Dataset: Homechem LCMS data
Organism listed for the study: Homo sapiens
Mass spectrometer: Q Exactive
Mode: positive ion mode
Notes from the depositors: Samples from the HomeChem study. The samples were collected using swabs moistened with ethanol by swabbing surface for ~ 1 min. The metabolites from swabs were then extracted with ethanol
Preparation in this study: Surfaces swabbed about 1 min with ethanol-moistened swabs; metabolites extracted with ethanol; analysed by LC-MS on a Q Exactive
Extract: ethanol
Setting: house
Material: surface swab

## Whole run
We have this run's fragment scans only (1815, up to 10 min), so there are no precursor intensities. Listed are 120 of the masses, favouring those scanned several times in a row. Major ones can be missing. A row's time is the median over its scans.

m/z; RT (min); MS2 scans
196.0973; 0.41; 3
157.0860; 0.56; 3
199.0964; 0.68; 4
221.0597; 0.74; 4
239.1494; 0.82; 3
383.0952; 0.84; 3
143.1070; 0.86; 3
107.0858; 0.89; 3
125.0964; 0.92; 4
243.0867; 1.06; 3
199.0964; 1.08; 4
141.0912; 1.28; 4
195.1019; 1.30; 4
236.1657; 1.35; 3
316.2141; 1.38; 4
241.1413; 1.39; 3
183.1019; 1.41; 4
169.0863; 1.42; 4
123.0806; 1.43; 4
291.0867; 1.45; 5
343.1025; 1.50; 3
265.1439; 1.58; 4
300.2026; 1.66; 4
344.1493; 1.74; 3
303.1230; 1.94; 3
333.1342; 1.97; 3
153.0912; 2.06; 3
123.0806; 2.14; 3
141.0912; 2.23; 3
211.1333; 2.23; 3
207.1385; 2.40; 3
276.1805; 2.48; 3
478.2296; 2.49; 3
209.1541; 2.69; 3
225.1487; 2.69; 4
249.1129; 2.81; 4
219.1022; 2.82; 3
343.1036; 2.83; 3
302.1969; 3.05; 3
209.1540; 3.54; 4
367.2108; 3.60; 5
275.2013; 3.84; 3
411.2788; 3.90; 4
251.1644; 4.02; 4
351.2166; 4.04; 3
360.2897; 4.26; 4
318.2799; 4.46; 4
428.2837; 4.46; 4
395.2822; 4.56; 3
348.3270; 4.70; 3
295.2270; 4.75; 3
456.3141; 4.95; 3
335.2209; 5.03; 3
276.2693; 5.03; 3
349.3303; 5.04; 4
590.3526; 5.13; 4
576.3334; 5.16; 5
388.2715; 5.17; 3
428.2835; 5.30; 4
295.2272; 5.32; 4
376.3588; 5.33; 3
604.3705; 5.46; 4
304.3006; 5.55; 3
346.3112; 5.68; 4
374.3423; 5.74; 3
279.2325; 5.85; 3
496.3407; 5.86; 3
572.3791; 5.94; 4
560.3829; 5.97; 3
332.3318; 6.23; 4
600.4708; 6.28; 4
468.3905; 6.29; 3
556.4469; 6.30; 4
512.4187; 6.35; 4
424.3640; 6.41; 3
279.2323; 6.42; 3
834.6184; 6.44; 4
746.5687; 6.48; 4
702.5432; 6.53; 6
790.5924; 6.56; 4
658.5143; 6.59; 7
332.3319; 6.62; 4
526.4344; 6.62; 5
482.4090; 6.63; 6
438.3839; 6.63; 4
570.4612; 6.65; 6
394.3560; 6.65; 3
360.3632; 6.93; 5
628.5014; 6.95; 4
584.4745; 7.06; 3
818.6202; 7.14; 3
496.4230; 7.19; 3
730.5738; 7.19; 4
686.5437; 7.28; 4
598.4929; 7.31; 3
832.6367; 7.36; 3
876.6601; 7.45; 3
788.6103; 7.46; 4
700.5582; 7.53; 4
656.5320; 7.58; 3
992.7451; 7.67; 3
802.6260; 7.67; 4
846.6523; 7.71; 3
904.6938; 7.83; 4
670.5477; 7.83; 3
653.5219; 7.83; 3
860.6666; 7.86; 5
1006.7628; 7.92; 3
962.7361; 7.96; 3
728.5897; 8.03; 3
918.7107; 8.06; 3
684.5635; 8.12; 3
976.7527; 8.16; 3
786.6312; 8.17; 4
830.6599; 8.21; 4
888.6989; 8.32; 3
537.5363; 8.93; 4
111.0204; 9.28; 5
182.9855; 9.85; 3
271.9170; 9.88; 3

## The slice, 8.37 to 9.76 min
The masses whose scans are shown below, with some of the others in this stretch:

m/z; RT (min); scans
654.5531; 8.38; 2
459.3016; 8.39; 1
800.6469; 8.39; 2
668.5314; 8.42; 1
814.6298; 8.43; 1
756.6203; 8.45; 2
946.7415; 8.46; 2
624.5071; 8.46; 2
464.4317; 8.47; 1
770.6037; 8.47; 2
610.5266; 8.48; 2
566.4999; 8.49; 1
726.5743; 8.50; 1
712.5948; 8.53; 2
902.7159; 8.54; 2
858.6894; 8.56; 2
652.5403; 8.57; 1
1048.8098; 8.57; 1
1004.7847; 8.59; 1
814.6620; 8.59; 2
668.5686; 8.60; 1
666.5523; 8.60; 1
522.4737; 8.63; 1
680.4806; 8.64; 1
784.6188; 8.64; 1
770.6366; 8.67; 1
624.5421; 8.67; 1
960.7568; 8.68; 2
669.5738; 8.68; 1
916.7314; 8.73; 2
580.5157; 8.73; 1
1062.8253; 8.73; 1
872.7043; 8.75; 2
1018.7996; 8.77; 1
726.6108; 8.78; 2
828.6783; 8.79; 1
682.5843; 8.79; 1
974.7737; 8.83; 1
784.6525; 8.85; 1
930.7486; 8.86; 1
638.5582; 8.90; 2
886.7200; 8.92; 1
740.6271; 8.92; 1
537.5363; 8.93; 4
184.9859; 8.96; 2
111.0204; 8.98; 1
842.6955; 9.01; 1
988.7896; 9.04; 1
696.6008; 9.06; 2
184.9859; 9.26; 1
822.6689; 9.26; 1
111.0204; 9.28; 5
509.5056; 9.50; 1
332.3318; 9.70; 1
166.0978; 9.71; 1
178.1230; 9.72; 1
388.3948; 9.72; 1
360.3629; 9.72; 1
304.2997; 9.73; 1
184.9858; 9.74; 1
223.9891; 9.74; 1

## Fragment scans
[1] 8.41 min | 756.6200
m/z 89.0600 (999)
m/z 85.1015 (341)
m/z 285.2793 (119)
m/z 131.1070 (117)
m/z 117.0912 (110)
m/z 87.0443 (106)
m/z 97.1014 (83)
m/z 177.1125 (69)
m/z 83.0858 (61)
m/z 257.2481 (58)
Ion C40H86NO11+, likely [M+NH4]+ of C40H82O11; structure open.
Chance of each structure for C40H82O11 [M+NH4]+: CCCCCCCCCCCCCCOCCOCCOCCOCCOCCOCCOCCOCCOCCOCCOCCCCCC (in silico) (0.05); CCCCCCCCCCCCCCOCC(C)OCC(C)OCC(C)OCC(C)OCC(C)OCC(C)OCCOCCOCCOCCO (0.05); not listed (0.90)
Assigned peaks: 83.0858 C6H11+; 85.1015 C6H13+; 87.0443 C4H7O2+; 97.1014 C7H13+; 117.0912 C6H13O2+; 131.1070 C7H15O2+; 257.2481 C16H33O2+; 285.2793 C18H37O2+

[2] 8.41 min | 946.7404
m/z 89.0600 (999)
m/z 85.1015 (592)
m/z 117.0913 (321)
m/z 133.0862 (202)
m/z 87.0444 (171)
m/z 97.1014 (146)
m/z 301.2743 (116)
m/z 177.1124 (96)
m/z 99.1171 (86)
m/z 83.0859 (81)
By mass alone: 133.0862 C6H13O3+, 117.0913 C6H13O2+, 99.1171 C7H15+, 97.1014 C7H13+, 89.0600 C4H9O2+, 87.0444 C4H7O2+, 85.1015 C6H13+, 83.0859 C6H11+.

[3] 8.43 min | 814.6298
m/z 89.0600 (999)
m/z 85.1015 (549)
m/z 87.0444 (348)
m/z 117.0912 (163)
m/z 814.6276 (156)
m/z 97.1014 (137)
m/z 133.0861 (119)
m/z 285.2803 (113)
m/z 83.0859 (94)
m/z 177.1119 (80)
Ion C42H88NO13+, likely [M+NH4]+ of C42H84O13; structure open. A better scan would help confirm this.
Chance of each structure for C42H84O13 [M+NH4]+: CCCCCCCCC=CCCCCCCCCOCCOCCOCCOCCOCCOCCOCCOCCOCCOCCOCCOCCO (in silico) (0.10); not listed (0.90)
Assigned peaks: 83.0859 C6H11+; 85.1015 C6H13+; 87.0444 C4H7O2+; 89.0600 C4H9O2+; 97.1014 C7H13+; 117.0912 C6H13O2+; 133.0861 C6H13O3+; 177.1119 C8H17O4+; 285.2803 C18H37O2+; 814.6276 C42H88NO13+ (precursor)

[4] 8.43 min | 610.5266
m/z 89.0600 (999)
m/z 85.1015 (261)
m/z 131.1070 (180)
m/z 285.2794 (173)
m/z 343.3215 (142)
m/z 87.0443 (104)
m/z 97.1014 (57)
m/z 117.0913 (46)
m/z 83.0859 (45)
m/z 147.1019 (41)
Tentative composition C33H72NO8+.
Chance of each structure for C33H68O8 [M+NH4]+: CCCCCCCCCCCCCCOCC(C)OCC(C)OCC(C)OCC(C)OCC(C)OCCOCCO (0.11); CCCCCCCCCCCCCCOCCOCCOC(C)COC(C)COC(C)COC(C)COC(C)CO (in silico) (0.03); not listed (0.86)
Assigned peaks: 83.0859 C6H11+; 85.1015 C6H13+; 87.0443 C4H7O2+; 97.1014 C7H13+; 117.0913 C6H13O2+; 131.1070 C7H15O2+; 147.1019 C7H15O3+; 285.2794 C18H37O2+

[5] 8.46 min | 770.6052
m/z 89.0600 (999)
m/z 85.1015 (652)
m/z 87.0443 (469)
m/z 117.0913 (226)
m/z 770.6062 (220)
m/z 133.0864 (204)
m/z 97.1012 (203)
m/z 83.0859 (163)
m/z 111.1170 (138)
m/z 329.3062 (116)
Tentative composition C40H84NO12+.
Assigned peaks: 83.0859 C6H11+; 85.1015 C6H13+; 87.0443 C4H7O2+; 89.0600 C4H9O2+; 97.1012 C7H13+; 111.1170 C8H15+; 117.0913 C6H13O2+; 133.0864 C6H13O3+; 329.3062 C20H41O3+; 770.6062 C40H84NO12+ (precursor)

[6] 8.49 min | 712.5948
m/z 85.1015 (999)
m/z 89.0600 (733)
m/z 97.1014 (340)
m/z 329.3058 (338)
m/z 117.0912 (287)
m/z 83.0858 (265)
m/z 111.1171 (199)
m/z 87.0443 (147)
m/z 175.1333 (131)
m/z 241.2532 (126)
Ion C38H82NO10+, likely [M+NH4]+ of C38H78O10; structure open.
Chance of each structure for C38H78O10 [M+NH4]+: CCCCCCCCCCCCCCOCCOCCOCCOC(C)COC(C)COC(C)COC(C)COC(C)COC(C)CO (in silico) (0.08); CCCCCCCCCCCCCCOCC(C)OCC(C)OCC(C)OCC(C)OCC(C)OCC(C)OCCOCCOCCO (0.06); not listed (0.86)
Assigned peaks: 83.0858 C6H11+; 85.1015 C6H13+; 87.0443 C4H7O2+; 97.1014 C7H13+; 111.1171 C8H15+; 117.0912 C6H13O2+; 175.1333 C9H19O3+; 241.2532 C16H33O+; 329.3058 C20H41O3+

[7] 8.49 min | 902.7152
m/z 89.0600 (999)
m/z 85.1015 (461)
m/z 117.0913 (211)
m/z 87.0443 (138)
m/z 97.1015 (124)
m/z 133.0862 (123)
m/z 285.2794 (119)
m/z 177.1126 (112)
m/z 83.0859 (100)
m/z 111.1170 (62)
By mass alone: 133.0862 C6H13O3+, 117.0913 C6H13O2+, 111.1170 C8H15+, 97.1015 C7H13+, 89.0600 C4H9O2+, 87.0443 C4H7O2+, 85.1015 C6H13+, 83.0859 C6H11+.

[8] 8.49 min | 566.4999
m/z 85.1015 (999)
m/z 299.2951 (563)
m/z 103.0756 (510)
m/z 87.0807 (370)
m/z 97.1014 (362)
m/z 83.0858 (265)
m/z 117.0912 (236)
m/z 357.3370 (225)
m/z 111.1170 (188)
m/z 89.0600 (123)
Tentatively CCCCCCCCCCCCCCCOCC(C)OCC(C)OCC(C)OCC(C)OCCOCCO or a related isomer (C31H64O7, [M+NH4]+). Class: Organooxygen compounds.
Assigned peaks: 83.0858 C6H11+; 85.1015 C6H13+; 87.0807 C5H11O+; 97.1014 C7H13+; 103.0756 C5H11O2+; 111.1170 C8H15+; 117.0912 C6H13O2+; 299.2951 C19H39O2+

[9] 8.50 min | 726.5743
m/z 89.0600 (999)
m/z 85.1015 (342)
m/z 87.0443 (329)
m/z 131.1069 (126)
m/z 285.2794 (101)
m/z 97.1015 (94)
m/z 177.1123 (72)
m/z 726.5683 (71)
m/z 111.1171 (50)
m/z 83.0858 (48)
Ion C38H80NO11+, likely [M+NH4]+ of C38H76O11; structure open.
Assigned peaks: 83.0858 C6H11+; 85.1015 C6H13+; 87.0443 C4H7O2+; 97.1015 C7H13+; 111.1171 C8H15+; 131.1069 C7H15O2+; 285.2794 C18H37O2+; 726.5683 C38H80NO11+ (precursor)

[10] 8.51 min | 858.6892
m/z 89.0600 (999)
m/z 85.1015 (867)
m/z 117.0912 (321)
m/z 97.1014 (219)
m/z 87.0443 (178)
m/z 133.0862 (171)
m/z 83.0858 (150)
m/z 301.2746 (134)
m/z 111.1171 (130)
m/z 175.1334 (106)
Ion C45H96NO13+, likely [M+NH4]+ of C45H92O13; structure open. Class: Organooxygen compounds.
Assigned peaks: 83.0858 C6H11+; 85.1015 C6H13+; 87.0443 C4H7O2+; 97.1014 C7H13+; 111.1171 C8H15+; 117.0912 C6H13O2+; 175.1334 C9H19O3+; 301.2746 C18H37O3+

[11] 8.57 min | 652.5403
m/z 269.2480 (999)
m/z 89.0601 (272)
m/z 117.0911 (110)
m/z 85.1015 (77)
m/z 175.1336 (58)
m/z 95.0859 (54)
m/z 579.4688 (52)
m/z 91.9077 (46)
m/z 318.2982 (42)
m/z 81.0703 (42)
By mass alone: 117.0911 C6H13O2+, 95.0859 C7H11+, 89.0601 C4H9O2+, 85.1015 C6H13+.

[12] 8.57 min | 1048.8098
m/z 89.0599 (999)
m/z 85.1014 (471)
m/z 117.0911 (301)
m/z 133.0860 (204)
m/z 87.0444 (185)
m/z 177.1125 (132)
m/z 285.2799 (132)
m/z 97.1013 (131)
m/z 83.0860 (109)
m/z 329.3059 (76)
By mass alone: 133.0860 C6H13O3+, 117.0911 C6H13O2+, 97.1013 C7H13+, 89.0599 C4H9O2+, 87.0444 C4H7O2+, 85.1014 C6H13+, 83.0860 C6H11+.

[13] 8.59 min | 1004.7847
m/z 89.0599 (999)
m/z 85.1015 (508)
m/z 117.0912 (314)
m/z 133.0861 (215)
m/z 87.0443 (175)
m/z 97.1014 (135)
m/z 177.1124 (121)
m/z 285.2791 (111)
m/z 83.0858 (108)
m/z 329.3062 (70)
By mass alone: 133.0861 C6H13O3+, 117.0912 C6H13O2+, 97.1014 C7H13+, 89.0599 C4H9O2+, 87.0443 C4H7O2+, 85.1015 C6H13+, 83.0858 C6H11+.

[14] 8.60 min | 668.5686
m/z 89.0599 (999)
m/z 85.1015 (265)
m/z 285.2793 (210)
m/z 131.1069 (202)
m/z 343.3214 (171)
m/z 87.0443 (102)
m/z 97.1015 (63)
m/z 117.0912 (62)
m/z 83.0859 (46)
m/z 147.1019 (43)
Tentative composition C36H78NO9+.
Assigned peaks: 83.0859 C6H11+; 85.1015 C6H13+; 87.0443 C4H7O2+; 97.1015 C7H13+; 117.0912 C6H13O2+; 131.1069 C7H15O2+; 147.1019 C7H15O3+; 285.2793 C18H37O2+; 343.3214 C21H43O3+

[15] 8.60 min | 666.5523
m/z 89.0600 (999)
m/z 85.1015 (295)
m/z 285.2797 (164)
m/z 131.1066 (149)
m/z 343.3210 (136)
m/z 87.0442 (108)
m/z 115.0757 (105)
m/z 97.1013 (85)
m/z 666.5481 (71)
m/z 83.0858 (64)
Tentative composition C36H76NO9+.
Assigned peaks: 83.0858 C6H11+; 85.1015 C6H13+; 87.0442 C4H7O2+; 97.1013 C7H13+; 115.0757 C6H11O2+; 131.1066 C7H15O2+; 285.2797 C18H37O2+; 343.3210 C21H43O3+; 666.5481 C36H76NO9+ (precursor)

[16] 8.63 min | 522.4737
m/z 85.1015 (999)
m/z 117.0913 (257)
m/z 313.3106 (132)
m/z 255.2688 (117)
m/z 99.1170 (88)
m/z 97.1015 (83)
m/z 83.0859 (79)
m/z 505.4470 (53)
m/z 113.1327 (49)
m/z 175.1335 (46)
Ion C29H64NO6+, likely [M+NH4]+ of C29H60O6; structure open.
Chance of each structure for C29H60O6 [M+NH4]+: CCCCCCCCCCCCCCOCC(C)OCC(C)OCC(C)OCC(C)OCC(C)O (in silico) (0.18); not listed (0.82)
Assigned peaks: 83.0859 C6H11+; 85.1015 C6H13+; 97.1015 C7H13+; 99.1170 C7H15+; 113.1327 C8H17+; 117.0913 C6H13O2+; 175.1335 C9H19O3+; 255.2688 C17H35O+; 505.4470 C29H61O6+ (loss of NH3)

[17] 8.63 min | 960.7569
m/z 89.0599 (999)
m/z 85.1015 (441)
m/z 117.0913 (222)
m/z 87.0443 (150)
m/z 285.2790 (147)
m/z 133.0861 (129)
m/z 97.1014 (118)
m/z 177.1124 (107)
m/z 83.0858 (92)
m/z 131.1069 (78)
Tentative composition C50H106NO15+.
Assigned peaks: 83.0858 C6H11+; 85.1015 C6H13+; 87.0443 C4H7O2+; 89.0599 C4H9O2+; 97.1014 C7H13+; 117.0913 C6H13O2+; 131.1069 C7H15O2+; 133.0861 C6H13O3+; 177.1124 C8H17O4+; 285.2790 C18H37O2+

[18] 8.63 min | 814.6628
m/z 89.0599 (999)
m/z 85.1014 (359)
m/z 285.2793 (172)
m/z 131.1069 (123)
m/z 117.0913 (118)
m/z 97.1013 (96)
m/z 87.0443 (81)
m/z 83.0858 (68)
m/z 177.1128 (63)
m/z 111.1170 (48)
Tentatively CCCCCCCCCCCCCCCCCCOCCOCCOCCCCCOCCOCCOCCOCCOCCOCCOCCOCCO or a related isomer (C43H88O12, [M+NH4]+).
Assigned peaks: 83.0858 C6H11+; 85.1014 C6H13+; 87.0443 C4H7O2+; 97.1013 C7H13+; 111.1170 C8H15+; 117.0913 C6H13O2+; 131.1069 C7H15O2+; 285.2793 C18H37O2+

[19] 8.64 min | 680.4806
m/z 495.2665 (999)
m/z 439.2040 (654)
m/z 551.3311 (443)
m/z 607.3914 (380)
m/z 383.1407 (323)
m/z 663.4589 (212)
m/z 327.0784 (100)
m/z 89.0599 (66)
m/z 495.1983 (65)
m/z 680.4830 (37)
Likely Tris(2,4-di-tert-butylphenyl)phosphate, CC(C)(C)c1ccc(OP(=O)(Oc2ccc(C(C)(C)C)cc2C(C)(C)C)Oc2ccc(C(C)(C)C)cc2C(C)(C)C)c(C(C)(C)C)c1 (C42H63O4P, [M+NH4]+). Class: Organic phosphoric acids and derivatives.
Chance of each structure for C42H63O4P [M+NH4]+: Tris(2,4-di-tert-butylphenyl)phosphate, CC(C)(C)c1ccc(OP(=O)(Oc2ccc(C(C)(C)C)cc2C(C)(C)C)Oc2ccc(C(C)(C)C)cc2C(C)(C)C)c(C(C)(C)C)c1 (0.83); not listed (0.17)
Assigned peaks: 327.0784 C18H16O4P+; 383.1407 C22H24O4P+; 439.2040 C26H32O4P+; 495.2665 C30H40O4P+; 551.3311 C34H48O4P+; 607.3914 C38H56O4P+ (loss of C4H11N); 680.4830 C42H67NO4P+ (precursor)

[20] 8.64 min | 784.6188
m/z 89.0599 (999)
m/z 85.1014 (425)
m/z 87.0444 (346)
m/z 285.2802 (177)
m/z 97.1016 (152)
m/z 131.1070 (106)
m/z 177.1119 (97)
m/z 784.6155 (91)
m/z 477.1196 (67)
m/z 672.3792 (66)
By mass alone: 131.1070 C7H15O2+, 97.1016 C7H13+, 89.0599 C4H9O2+, 87.0444 C4H7O2+, 85.1014 C6H13+.

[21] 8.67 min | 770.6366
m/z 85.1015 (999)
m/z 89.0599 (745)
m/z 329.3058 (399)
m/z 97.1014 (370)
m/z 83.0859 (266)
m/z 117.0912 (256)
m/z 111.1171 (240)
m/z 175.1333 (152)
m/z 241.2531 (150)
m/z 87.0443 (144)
Tentative composition C41H88NO11+.
Assigned peaks: 83.0859 C6H11+; 85.1015 C6H13+; 87.0443 C4H7O2+; 97.1014 C7H13+; 111.1171 C8H15+; 117.0912 C6H13O2+; 175.1333 C9H19O3+; 241.2531 C16H33O+; 329.3058 C20H41O3+

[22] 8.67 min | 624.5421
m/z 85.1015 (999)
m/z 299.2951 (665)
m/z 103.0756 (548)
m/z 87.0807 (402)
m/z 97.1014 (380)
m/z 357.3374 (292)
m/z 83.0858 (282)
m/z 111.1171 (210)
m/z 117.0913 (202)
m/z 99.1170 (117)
Tentatively CCCCCCCCCCCCCCCOCC(C)OCC(C)OCC(C)OCC(C)OCC(C)OCCOCCO or a related isomer (C34H70O8, [M+NH4]+). Class: Organooxygen compounds.
Assigned peaks: 83.0858 C6H11+; 85.1015 C6H13+; 87.0807 C5H11O+; 97.1014 C7H13+; 99.1170 C7H15+; 103.0756 C5H11O2+; 111.1171 C8H15+; 117.0913 C6H13O2+; 299.2951 C19H39O2+

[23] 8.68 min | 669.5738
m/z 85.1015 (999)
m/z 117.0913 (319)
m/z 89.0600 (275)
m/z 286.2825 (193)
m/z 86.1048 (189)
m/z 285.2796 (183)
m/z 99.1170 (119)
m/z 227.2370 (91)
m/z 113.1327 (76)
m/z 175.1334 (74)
By mass alone: 117.0913 C6H13O2+, 113.1327 C8H17+, 99.1170 C7H15+, 89.0600 C4H9O2+, 85.1015 C6H13+.

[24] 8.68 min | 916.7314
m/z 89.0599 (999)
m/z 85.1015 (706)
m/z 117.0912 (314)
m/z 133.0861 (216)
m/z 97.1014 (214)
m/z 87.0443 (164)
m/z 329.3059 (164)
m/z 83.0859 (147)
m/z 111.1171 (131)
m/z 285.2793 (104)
By mass alone: 133.0861 C6H13O3+, 117.0912 C6H13O2+, 111.1171 C8H15+, 97.1014 C7H13+, 89.0599 C4H9O2+, 87.0443 C4H7O2+, 85.1015 C6H13+, 83.0859 C6H11+.

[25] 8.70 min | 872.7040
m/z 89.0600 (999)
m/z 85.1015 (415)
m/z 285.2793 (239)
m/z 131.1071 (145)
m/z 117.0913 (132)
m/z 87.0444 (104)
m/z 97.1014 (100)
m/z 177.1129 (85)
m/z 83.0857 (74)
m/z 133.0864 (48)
Ion C46H98NO13+, likely [M+NH4]+ of C46H94O13; structure open. Class: Organooxygen compounds.
Chance of each structure for C46H94O13 [M+NH4]+: CCCCCCCCCCCCCCCCOCCOCCOCCOCCOCCOCCOCCOCCOCCOCCOCCOCCOCCCCCC (0.08); CCCCCCCCCCCCCCCCOCC(C)OCC(C)OCC(C)OCC(C)OCC(C)OCC(C)OCCOCCOCCOCCOCCOCCO (in silico) (0.04); not listed (0.88)
Assigned peaks: 83.0857 C6H11+; 85.1015 C6H13+; 87.0444 C4H7O2+; 97.1014 C7H13+; 117.0913 C6H13O2+; 131.1071 C7H15O2+; 285.2793 C18H37O2+

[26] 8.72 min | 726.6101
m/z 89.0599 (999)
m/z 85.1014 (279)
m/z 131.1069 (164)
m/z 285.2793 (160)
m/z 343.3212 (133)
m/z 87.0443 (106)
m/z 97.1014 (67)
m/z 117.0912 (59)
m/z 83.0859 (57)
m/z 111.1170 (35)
By mass alone: 131.1069 C7H15O2+, 117.0912 C6H13O2+, 97.1014 C7H13+, 89.0599 C4H9O2+, 87.0443 C4H7O2+, 85.1014 C6H13+, 83.0859 C6H11+.

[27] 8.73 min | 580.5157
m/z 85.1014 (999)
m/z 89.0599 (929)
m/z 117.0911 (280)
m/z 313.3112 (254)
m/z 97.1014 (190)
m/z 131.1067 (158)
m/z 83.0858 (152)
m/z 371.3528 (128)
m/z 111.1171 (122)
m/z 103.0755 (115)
Ion C32H70NO7+, likely [M+NH4]+ of C32H66O7; structure open. Class: Organooxygen compounds.
Chance of each structure for C32H66O7 [M+NH4]+: CCCCCCCCCCCCCCOCC(C)OCC(C)OCC(C)OCC(C)OCC(C)OCC(C)O (in silico) (0.19); not listed (0.81)
Assigned peaks: 83.0858 C6H11+; 85.1014 C6H13+; 97.1014 C7H13+; 103.0755 C5H11O2+; 111.1171 C8H15+; 117.0911 C6H13O2+; 131.1067 C7H15O2+; 313.3112 C20H41O2+

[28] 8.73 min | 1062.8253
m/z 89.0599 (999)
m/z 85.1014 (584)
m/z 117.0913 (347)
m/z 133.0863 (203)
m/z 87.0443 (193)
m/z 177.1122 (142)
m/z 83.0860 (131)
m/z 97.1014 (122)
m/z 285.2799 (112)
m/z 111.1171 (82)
By mass alone: 133.0863 C6H13O3+, 117.0913 C6H13O2+, 111.1171 C8H15+, 97.1014 C7H13+, 89.0599 C4H9O2+, 87.0443 C4H7O2+, 85.1014 C6H13+, 83.0860 C6H11+.

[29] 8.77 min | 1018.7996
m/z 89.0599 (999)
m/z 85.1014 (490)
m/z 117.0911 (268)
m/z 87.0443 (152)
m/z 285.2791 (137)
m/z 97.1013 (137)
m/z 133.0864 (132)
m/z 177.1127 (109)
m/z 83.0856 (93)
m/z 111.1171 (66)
Ion C53H112NO16+, likely [M+NH4]+ of C53H108O16; structure open.
Assigned peaks: 83.0856 C6H11+; 85.1014 C6H13+; 87.0443 C4H7O2+; 89.0599 C4H9O2+; 97.1013 C7H13+; 111.1171 C8H15+; 117.0911 C6H13O2+; 133.0864 C6H13O3+; 177.1127 C8H17O4+; 285.2791 C18H37O2+

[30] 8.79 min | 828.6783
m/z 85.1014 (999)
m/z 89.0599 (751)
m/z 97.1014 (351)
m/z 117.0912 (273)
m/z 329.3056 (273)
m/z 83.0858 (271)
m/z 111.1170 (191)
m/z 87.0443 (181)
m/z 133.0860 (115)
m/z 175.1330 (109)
Ion C44H94NO12+, likely [M+NH4]+ of C44H90O12; structure open.
Assigned peaks: 83.0858 C6H11+; 85.1014 C6H13+; 87.0443 C4H7O2+; 97.1014 C7H13+; 111.1170 C8H15+; 117.0912 C6H13O2+; 175.1330 C9H19O3+; 329.3056 C20H41O3+

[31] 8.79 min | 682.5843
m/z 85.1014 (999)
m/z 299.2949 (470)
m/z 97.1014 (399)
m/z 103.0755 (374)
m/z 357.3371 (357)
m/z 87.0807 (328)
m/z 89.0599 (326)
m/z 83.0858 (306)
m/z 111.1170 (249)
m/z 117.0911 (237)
Tentative composition C37H80NO9+.
Assigned peaks: 83.0858 C6H11+; 85.1014 C6H13+; 87.0807 C5H11O+; 97.1014 C7H13+; 103.0755 C5H11O2+; 111.1170 C8H15+; 117.0911 C6H13O2+; 299.2949 C19H39O2+; 357.3371 C22H45O3+

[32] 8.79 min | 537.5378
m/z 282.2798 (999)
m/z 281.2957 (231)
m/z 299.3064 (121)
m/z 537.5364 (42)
[M+H]+ of C34H68N2O2; probably N-[2-(hexadecanoylamino)ethyl]hexadecanamide, CCCCCCCCCCCCCCCC(=O)NCCNC(=O)CCCCCCCCCCCCCCC or a near isomer. Class: Fatty Acyls.
Assigned peaks: 281.2957 C18H37N2+; 282.2798 C18H36NO+; 299.3064 C18H39N2O+; 537.5364 C34H69N2O2+ (precursor)

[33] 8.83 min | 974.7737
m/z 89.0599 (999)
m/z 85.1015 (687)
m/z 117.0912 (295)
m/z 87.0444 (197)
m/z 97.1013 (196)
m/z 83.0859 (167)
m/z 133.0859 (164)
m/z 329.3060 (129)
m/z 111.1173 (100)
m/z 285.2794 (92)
By mass alone: 117.0912 C6H13O2+, 111.1173 C8H15+, 97.1013 C7H13+, 89.0599 C4H9O2+, 87.0444 C4H7O2+, 85.1015 C6H13+, 83.0859 C6H11+.

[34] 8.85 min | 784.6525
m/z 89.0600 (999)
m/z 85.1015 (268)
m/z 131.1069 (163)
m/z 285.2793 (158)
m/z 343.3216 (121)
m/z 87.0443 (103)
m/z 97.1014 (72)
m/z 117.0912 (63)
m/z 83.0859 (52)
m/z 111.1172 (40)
Tentative composition C42H90NO11+.
Assigned peaks: 83.0859 C6H11+; 85.1015 C6H13+; 87.0443 C4H7O2+; 97.1014 C7H13+; 117.0912 C6H13O2+; 131.1069 C7H15O2+; 285.2793 C18H37O2+; 343.3216 C21H43O3+

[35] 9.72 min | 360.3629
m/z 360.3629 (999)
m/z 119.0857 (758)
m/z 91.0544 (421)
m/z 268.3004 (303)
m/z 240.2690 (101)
Tentatively (4-ethylphenyl)methyl-dimethyl-tetradecylazanium, CCCCCCCCCCCCCC[N+](C)(C)Cc1ccc(CC)cc1 or a related isomer (C25H46N, [M]+). Class: Benzene and substituted derivatives.
Chance of each structure for C25H46N [M]+: (4-ethylphenyl)methyl-dimethyl-tetradecylazanium, CCCCCCCCCCCCCC[N+](C)(C)Cc1ccc(CC)cc1 (0.30); Cetalkonium, CCCCCCCCCCCCCCCC[N+](C)(C)Cc1ccccc1 (0.13); not listed (0.57)
Assigned peaks: 91.0544 C7H7+; 119.0857 C9H11+; 240.2690 C16H34N+; 268.3004 C18H38N+ (loss of C7H8); 360.3629 C25H46N+ (precursor)

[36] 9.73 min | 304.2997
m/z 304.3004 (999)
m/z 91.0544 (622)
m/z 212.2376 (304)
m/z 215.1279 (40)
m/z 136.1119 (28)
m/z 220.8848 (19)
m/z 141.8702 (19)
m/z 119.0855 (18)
Ion C21H38N+, likely [M]+ of C21H38N; structure open. Class: Benzene and substituted derivatives.
Assigned peaks: 91.0544 C7H7+; 136.1119 C9H14N+; 212.2376 C14H30N+ (loss of C7H8); 304.3004 C21H38N+ (precursor)

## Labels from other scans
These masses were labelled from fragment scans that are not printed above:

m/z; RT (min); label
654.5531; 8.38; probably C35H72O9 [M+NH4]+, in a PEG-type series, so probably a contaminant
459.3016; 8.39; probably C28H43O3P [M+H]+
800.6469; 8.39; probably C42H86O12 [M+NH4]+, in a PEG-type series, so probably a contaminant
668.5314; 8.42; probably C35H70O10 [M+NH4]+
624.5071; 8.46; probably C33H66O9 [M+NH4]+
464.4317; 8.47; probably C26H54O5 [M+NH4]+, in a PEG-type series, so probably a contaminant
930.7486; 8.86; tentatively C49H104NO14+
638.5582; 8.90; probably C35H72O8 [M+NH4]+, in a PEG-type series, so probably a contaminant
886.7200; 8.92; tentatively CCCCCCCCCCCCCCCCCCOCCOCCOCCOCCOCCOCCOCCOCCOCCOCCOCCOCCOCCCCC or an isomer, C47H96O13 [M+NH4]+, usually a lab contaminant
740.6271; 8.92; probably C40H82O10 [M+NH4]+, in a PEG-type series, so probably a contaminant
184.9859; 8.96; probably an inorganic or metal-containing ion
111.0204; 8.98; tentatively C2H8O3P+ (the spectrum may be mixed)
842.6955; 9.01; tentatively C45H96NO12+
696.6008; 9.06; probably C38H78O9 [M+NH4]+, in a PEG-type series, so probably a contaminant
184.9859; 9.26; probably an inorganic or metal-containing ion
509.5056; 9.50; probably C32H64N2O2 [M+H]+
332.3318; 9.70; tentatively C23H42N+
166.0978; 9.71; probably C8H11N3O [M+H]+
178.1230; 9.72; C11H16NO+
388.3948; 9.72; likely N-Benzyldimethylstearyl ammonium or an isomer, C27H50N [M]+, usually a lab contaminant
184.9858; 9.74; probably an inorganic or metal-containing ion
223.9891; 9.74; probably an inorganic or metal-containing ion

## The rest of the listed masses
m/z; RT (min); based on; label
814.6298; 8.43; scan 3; probably C42H84O13 [M+NH4]+
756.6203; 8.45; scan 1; probably C40H82O11 [M+NH4]+, in a PEG-type series, so probably a contaminant
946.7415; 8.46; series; probably an ethoxylated polymer, in a series 44.026 Da apart in neutral mass
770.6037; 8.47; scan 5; tentatively C40H84NO12+
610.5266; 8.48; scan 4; tentatively C33H72NO8+, in a PEG-type series, so probably a contaminant
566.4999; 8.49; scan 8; tentatively CCCCCCCCCCCCCCCOCC(C)OCC(C)OCC(C)OCC(C)OCCOCCO or an isomer, C31H64O7 [M+NH4]+, usually a lab contaminant
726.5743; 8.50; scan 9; probably C38H76O11 [M+NH4]+
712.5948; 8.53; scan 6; probably C38H78O10 [M+NH4]+, in a PEG-type series, so probably a contaminant
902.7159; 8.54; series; probably an ethoxylated polymer, in a series 44.026 Da apart in neutral mass
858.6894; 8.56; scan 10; probably C45H92O13 [M+NH4]+, in a PEG-type series, so probably a contaminant
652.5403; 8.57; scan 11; no label
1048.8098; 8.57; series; probably an ethoxylated polymer, in a series 44.026 Da apart in neutral mass
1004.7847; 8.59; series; probably an ethoxylated polymer, in a series 44.026 Da apart in neutral mass
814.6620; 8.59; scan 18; tentatively CCCCCCCCCCCCCCCCCCOCCOCCOCCCCCOCCOCCOCCOCCOCCOCCOCCOCCO or an isomer, C43H88O12 [M+NH4]+, usually a lab contaminant
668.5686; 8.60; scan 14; tentatively C36H78NO9+, in a PEG-type series, so probably a contaminant
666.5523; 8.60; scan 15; tentatively C36H76NO9+
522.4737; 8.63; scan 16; probably C29H60O6 [M+NH4]+, in a PEG-type series, so probably a contaminant
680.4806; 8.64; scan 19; likely Tris(2,4-di-tert-butylphenyl)phosphate, C42H63O4P [M+NH4]+, usually a lab contaminant
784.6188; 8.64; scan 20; no label
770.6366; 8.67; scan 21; tentatively C41H88NO11+, in a PEG-type series, so probably a contaminant
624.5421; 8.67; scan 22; tentatively CCCCCCCCCCCCCCCOCC(C)OCC(C)OCC(C)OCC(C)OCC(C)OCCOCCO or an isomer, C34H70O8 [M+NH4]+, usually a lab contaminant
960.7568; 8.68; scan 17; tentatively C50H106NO15+, in a PEG-type series, so probably a contaminant
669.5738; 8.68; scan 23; no label
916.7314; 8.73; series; probably an ethoxylated polymer, in a series 44.026 Da apart in neutral mass
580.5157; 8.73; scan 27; probably C32H66O7 [M+NH4]+, in a PEG-type series, so probably a contaminant
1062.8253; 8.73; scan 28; no label
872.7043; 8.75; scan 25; probably C46H94O13 [M+NH4]+, in a PEG-type series, so probably a contaminant
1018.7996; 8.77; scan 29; probably C53H108O16 [M+NH4]+
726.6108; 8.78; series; probably an ethoxylated polymer, in a series 44.026 Da apart in neutral mass
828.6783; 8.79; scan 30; probably C44H90O12 [M+NH4]+, in a PEG-type series, so probably a contaminant
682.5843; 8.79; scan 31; tentatively C37H80NO9+, in a PEG-type series, so probably a contaminant
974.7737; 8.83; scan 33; no label
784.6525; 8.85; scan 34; tentatively C42H90NO11+, in a PEG-type series, so probably a contaminant
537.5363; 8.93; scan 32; likely N-[2-(hexadecanoylamino)ethyl]hexadecanamide or an isomer, C34H68N2O2 [M+H]+, usually a lab contaminant
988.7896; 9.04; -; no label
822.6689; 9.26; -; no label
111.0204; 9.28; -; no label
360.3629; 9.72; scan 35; tentatively (4-ethylphenyl)methyl-dimethyl-tetradecylazanium or an isomer, C25H46N [M]+, usually a lab contaminant
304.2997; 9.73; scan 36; probably C21H38N [M]+